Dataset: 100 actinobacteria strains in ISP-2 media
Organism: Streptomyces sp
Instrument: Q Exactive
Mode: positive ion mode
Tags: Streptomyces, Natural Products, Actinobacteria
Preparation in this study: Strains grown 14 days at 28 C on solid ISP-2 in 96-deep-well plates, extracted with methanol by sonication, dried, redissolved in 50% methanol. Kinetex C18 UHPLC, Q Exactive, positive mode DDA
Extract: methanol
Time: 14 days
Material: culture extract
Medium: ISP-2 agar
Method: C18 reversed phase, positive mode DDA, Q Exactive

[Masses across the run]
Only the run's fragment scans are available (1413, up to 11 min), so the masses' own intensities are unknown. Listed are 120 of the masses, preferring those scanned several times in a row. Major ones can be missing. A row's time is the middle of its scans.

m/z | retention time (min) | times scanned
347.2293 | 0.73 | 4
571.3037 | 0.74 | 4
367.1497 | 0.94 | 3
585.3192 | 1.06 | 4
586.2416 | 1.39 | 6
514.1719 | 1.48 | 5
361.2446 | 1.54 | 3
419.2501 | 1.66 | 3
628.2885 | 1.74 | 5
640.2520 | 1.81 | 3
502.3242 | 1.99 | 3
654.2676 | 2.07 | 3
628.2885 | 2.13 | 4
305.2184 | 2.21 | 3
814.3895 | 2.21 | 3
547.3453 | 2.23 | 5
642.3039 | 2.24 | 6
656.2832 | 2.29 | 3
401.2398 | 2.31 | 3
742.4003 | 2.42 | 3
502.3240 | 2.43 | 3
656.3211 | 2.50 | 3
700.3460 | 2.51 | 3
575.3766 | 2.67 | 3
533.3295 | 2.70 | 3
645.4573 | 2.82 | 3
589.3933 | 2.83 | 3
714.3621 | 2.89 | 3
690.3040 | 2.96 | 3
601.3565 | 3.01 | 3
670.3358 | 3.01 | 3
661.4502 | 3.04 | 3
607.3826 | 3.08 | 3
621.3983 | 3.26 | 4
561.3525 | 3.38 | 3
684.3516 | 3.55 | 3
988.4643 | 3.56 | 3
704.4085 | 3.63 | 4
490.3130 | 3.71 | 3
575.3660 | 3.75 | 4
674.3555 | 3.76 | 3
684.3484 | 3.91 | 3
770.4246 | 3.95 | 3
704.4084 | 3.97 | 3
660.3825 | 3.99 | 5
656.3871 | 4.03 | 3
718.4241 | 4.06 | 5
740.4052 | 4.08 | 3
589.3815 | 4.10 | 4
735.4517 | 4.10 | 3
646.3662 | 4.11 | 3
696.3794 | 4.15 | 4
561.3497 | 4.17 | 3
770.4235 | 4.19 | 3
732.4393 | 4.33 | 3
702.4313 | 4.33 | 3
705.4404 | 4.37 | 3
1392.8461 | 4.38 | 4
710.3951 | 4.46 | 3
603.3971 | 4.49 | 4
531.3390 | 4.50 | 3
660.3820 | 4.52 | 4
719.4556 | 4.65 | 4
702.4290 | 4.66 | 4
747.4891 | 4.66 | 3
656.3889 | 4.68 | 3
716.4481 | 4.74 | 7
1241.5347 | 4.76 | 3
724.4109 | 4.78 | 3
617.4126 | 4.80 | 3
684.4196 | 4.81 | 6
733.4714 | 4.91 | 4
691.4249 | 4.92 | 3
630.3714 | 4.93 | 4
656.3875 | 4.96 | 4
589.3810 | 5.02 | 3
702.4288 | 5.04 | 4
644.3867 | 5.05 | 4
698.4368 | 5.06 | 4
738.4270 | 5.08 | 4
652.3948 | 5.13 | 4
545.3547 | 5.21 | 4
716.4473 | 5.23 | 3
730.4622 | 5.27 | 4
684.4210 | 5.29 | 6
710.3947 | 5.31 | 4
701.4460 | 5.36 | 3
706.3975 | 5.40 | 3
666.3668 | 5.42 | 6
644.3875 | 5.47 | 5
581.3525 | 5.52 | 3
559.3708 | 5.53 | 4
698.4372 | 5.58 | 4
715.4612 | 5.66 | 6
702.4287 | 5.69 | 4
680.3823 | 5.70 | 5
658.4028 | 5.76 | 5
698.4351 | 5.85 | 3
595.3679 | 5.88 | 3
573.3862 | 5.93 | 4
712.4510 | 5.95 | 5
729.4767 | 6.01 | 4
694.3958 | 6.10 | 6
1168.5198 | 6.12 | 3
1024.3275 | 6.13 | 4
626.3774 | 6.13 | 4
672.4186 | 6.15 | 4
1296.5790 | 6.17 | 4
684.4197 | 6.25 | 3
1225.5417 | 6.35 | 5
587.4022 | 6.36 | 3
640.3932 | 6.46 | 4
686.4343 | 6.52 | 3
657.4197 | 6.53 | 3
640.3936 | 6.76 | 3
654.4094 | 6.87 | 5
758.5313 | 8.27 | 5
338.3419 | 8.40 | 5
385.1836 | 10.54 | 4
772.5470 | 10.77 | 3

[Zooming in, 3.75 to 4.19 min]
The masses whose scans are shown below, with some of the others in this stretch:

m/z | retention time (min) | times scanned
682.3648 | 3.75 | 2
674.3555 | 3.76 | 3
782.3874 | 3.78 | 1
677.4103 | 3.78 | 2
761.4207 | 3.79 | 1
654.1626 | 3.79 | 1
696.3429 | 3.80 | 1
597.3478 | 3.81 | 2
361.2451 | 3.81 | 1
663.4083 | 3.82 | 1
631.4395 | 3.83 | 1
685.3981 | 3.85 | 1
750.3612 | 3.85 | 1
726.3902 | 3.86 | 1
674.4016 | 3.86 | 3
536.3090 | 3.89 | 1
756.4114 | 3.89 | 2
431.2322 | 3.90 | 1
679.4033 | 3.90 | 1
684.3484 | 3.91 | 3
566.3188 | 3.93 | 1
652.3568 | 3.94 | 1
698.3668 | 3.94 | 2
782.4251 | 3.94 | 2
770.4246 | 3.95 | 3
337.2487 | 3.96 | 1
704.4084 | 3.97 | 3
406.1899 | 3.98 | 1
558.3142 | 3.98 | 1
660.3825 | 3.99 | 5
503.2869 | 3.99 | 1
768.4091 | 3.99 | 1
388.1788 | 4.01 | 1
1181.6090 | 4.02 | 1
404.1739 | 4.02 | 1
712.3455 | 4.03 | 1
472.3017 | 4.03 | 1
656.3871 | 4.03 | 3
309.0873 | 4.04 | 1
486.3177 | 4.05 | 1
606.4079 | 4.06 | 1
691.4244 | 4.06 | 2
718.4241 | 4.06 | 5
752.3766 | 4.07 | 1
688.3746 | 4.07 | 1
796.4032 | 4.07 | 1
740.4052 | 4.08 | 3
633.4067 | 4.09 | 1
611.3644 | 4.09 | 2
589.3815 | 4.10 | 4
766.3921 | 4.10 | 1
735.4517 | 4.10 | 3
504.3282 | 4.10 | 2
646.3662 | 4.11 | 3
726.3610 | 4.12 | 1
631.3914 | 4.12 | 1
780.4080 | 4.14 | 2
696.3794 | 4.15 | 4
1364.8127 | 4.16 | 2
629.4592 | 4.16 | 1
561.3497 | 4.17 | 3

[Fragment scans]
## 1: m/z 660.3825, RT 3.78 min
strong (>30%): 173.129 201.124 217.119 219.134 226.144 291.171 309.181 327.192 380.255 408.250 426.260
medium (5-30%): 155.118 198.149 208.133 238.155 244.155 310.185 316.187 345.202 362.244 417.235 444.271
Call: Likely formula C30H53N5O11 ([M+H]+, ion C30H54N5O11+). (p = 0.76)

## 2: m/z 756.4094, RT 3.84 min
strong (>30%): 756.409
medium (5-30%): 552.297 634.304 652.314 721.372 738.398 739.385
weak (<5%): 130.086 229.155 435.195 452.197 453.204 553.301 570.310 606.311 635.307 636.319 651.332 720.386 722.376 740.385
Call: Neutral losses: NH3 to 739.385, H2O to 738.398, H2O + NH3 to 721.372. Formula candidates: C43H59NNaO9+ 0.36. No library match.

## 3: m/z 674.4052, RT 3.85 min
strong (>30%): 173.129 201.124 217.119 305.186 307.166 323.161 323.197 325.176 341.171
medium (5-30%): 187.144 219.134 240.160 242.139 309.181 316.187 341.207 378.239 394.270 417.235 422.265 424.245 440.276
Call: No formula scored well. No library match.

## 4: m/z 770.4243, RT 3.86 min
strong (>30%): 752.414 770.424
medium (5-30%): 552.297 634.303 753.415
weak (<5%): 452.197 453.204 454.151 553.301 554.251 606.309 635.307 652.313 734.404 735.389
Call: Neutral losses: H2O to 752.414. Best ion formula, uncertain: C44H61NNaO9+. (p = 0.51)

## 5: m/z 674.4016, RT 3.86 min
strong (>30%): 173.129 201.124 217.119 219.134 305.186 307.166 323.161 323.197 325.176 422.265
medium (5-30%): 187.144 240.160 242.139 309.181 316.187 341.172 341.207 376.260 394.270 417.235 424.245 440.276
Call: Fragments: 307.166 C16H23N2O4+, 217.119 C9H17N2O4+. Likely formula C31H55N5O11 ([M+H]+, ion C31H56N5O11+). (p = 0.83)

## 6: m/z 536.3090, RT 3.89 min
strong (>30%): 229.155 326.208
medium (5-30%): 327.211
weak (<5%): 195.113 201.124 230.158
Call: Likely formula C26H41N5O7 ([M+H]+, ion C26H42N5O7+). (p = 0.99). Likely class: Polypeptides.
Structure candidates for C26H41N5O7 [M+H]+, most likely first:
- CCC(C)C(NC(=O)C1CCCN1C(=O)C1CCCN1C(=O)C(NC(=O)C1CCC(=O)N1)C(C)C)C(=O)O (in silico) 0.10
- CC(C)CC(NC(=O)C1CCCN1C(=O)C1CCCN1C(=O)C(NC(=O)C1CCC(=O)N1)C(C)C)C(=O)O (in silico) 0.06
- something else 0.84

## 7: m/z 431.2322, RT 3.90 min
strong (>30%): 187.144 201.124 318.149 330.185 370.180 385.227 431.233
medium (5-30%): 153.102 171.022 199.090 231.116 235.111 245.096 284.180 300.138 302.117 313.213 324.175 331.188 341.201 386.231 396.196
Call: Neutral losses: H2O + NH3 to 396.196, CH2O2 to 385.227. By mass alone: 153.102 C8H13N2O+. Formula candidates: C19H35N4O5S+ 0.41. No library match.

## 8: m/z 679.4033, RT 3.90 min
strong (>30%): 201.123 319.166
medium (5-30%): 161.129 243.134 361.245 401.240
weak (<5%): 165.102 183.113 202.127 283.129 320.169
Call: Fragment formulas: 361.245 C16H33N4O5+, 161.129 C7H17N2O2+. Likely formula C33H54N6O9 ([M+H]+, ion C33H55N6O9+). (p = 0.95). Likely class: Benzene and substituted derivatives.
Structure candidates for C33H54N6O9 [M+H]+, most likely first:
- CC(=O)N(O)CCCCCNC(=O)CCC(=O)N(O)CCCCCNC(=O)CCC(=O)N(O)CCCCCNC(=O)Cc1ccccc1 0.23
- CC(=O)NCCCCCN(O)C(=O)CCC(=O)NCCCCCN(O)C(=O)CCC(=O)NCCCCCN(O)C(=O)Cc1ccccc1 (in silico) 0.03
- something else 0.74

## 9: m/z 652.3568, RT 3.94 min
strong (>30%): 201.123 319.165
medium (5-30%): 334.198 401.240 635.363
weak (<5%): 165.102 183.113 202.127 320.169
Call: Formula only (level 4): C31H49N5O10, [M+H]+.

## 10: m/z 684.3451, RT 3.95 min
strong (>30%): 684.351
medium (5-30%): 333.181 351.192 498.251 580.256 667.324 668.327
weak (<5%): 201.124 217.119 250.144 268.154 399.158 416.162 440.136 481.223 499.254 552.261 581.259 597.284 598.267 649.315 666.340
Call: Best ion formula, uncertain: C37H46N7O6+. (p = 0.53)

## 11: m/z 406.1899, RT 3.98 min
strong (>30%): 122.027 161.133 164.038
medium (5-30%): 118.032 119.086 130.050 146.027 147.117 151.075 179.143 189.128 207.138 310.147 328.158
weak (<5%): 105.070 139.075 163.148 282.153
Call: Likely formula C18H31NO7S ([M+H]+, ion C18H32NO7S+). (p = 0.99) Likely class: Carboxylic acids and derivatives.

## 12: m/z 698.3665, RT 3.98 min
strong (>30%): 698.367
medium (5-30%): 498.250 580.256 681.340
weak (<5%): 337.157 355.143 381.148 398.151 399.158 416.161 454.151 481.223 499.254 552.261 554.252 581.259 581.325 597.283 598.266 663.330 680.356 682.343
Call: Neutral losses: NH3 to 681.340, H2O to 680.356. Formula candidates: C37H52N3O10+ 0.23. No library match.

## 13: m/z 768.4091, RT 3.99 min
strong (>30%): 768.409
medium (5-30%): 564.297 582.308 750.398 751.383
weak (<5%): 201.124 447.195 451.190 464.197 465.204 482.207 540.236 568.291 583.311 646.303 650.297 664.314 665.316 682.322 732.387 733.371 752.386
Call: Neutral losses: NH3 to 751.383, H2O to 750.398, H2O + NH3 to 733.371. No formula scored well. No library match.

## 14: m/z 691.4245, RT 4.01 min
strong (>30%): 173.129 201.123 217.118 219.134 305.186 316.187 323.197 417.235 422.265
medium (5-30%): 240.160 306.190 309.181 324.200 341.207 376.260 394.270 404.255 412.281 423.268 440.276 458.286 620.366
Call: Best ion formula, uncertain: C31H59N6O11+. This ion alone may not settle the call. (p = 0.76)

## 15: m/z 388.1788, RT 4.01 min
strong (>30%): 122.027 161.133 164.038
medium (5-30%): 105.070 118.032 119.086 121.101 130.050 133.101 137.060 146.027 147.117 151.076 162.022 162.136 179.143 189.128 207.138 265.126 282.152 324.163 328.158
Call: Comes out with scan 11, and together they fit one molecule, C18H31NO7S, as [M+H]+ there and [M+H-H2O]+ here. That would make the ion C18H30NO6S+.

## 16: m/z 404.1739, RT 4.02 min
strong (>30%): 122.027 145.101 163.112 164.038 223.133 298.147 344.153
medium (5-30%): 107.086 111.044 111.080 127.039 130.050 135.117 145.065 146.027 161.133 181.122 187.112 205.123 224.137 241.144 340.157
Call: Fragments: 223.133 C13H19O3+, 164.038 C5H10NO3S+, 122.027 C3H8NO2S+. Likely formula C18H29NO7S ([M+H]+, ion C18H30NO7S+). (p = 0.96) Likely class: Carboxylic acids and derivatives.

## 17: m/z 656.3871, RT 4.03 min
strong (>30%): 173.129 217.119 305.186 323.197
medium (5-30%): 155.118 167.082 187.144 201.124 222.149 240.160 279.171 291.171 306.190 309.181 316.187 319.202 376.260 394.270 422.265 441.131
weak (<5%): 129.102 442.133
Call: Likely formula C31H53N5O10 ([M+H]+, ion C31H54N5O10+). (p = 0.82)

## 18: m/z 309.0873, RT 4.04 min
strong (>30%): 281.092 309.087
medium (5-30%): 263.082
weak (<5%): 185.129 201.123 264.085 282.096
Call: Neutral losses: CO to 281.092, CH2O2 to 263.082. Likely Flazin, O=C(O)c1cc2c([nH]c3ccccc32)c(-c2ccc(CO)o2)n1 (C17H12N2O4, [M+H]+). (p = 0.76).
Structure candidates for C17H12N2O4 [M+H]+, most likely first:
- Flazin, O=C(O)c1cc2c([nH]c3ccccc32)c(-c2ccc(CO)o2)n1 0.76
- something else 0.24

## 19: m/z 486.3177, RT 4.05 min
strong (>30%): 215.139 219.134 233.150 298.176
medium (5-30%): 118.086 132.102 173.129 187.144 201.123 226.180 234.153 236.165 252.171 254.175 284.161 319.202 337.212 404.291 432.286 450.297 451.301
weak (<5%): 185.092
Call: Peaks explained: 298.176 C14H24N3O4+, 233.150 C10H21N2O4+. Likely formula C24H43N3O7 ([M+H]+, ion C24H44N3O7+). (p = 0.98)

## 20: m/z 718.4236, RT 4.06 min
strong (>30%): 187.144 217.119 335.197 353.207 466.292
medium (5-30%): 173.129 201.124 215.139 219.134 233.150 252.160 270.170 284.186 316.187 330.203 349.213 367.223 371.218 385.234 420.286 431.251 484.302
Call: No formula scored well. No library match.

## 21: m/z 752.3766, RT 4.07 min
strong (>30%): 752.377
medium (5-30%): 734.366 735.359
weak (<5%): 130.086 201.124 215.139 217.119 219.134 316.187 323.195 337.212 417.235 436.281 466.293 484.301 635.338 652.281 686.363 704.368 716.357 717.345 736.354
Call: Neutral losses: H2O to 734.366, 2 H2O to 716.357. By mass alone: 130.086 C6H12NO2+. No formula scored well. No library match.

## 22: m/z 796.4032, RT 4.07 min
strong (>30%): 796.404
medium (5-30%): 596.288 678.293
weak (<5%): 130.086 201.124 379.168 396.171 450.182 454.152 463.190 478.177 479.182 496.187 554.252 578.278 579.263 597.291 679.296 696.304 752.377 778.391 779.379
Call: Neutral losses: NH3 to 779.379, H2O to 778.391. By mass alone: 130.086 C6H12NO2+. No formula scored well. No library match.

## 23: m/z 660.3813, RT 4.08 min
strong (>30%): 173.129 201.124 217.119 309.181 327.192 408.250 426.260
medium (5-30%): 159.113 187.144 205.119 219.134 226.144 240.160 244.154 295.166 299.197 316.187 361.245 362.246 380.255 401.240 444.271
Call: Fragment formulas: 309.181 C16H25N2O4+, 217.119 C9H17N2O4+. Likely formula C30H53N5O11 ([M+H]+, ion C30H54N5O11+). (p = 0.74)

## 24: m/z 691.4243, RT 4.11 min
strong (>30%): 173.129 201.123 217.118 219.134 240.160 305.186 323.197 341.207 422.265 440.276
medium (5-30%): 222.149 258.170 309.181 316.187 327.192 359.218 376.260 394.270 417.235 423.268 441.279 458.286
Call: Best ion formula, uncertain: C31H59N6O11+. This ion alone may not settle the call. (p = 0.83)

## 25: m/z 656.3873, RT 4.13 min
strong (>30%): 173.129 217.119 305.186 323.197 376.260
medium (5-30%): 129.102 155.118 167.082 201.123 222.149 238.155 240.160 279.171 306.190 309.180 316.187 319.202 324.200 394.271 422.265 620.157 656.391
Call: Fragments: 323.197 C17H27N2O4+, 305.186 C17H25N2O3+. Likely formula C31H53N5O10 ([M+H]+, ion C31H54N5O10+). (p = 0.82)

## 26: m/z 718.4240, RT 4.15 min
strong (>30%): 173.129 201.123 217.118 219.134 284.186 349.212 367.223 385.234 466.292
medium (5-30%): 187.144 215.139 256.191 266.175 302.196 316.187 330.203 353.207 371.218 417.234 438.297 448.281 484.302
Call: By mass alone: 173.129 C8H17N2O2+. Formula candidates: C33H60N5O12+ 0.11. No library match.

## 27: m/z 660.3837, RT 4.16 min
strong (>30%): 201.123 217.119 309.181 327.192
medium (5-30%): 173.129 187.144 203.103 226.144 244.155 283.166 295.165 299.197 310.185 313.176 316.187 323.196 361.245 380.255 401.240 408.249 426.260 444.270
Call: Likely formula C30H53N5O11 ([M+H]+, ion C30H54N5O11+). (p = 0.76)

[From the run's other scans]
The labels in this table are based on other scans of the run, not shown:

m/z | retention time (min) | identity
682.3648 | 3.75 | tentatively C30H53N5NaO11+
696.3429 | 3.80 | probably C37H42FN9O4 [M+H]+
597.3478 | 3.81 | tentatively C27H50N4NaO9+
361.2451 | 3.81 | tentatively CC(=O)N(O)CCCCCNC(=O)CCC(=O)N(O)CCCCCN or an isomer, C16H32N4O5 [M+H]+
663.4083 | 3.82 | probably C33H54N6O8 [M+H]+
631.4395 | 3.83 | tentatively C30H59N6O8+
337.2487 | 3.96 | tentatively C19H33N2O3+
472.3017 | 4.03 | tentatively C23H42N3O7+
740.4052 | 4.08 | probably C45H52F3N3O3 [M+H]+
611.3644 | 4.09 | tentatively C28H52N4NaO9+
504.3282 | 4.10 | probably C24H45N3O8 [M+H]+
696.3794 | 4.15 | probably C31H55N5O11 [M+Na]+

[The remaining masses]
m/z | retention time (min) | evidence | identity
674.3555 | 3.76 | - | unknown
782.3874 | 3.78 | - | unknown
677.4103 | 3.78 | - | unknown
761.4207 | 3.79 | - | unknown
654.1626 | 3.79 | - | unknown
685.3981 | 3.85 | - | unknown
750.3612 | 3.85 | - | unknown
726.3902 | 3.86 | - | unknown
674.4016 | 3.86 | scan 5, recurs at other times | probably C31H55N5O11 [M+H]+ (perhaps background, or a peak's tail)
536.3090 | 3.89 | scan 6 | probably C26H41N5O7 [M+H]+
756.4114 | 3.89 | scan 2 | unknown
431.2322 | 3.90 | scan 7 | unknown
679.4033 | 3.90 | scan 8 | probably C33H54N6O9 [M+H]+
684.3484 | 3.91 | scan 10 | tentatively C37H46N7O6+
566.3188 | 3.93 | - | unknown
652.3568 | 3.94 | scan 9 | probably C31H49N5O10 [M+H]+
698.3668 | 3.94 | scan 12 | unknown
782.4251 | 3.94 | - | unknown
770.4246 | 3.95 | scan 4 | tentatively C44H61NNaO9+
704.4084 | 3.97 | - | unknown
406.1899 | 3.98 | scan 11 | probably C18H31NO7S [M+H]+
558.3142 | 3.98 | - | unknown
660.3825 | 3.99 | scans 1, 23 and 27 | probably C30H53N5O11 [M+H]+
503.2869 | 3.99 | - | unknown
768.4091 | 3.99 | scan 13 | unknown
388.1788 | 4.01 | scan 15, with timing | probably [M+H-H2O]+ of the molecule that gives 406.1899 (C18H31NO7S)
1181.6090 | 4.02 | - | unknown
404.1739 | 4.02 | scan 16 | probably C18H29NO7S [M+H]+
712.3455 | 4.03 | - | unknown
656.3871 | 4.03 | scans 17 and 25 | probably C31H53N5O10 [M+H]+
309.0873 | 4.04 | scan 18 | likely Flazin, C17H12N2O4 [M+H]+
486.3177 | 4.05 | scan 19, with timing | probably [M+H-H2O]+ of the molecule that gives 504.3282 (C24H45N3O8)
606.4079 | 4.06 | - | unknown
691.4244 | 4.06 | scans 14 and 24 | tentatively C31H59N6O11+
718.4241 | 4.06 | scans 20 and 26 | unknown
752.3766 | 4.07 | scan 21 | unknown
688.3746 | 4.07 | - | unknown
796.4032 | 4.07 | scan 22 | unknown
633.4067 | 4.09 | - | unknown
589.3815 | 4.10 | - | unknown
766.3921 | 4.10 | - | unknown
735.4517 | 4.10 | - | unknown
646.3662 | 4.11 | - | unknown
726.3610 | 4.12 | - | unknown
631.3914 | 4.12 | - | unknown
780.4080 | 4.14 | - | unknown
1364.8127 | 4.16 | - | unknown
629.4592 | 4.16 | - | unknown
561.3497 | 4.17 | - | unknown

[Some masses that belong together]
- At 3.98 min, 2 masses probably come from one molecule, C18H31NO7S: 406.1899 [M+H]+ and 388.1788 [M+H-H2O]+.
- At 4.10 min, 2 masses probably come from one molecule, C24H45N3O8: 504.3282 [M+H]+ and 486.3177 [M+H-H2O]+.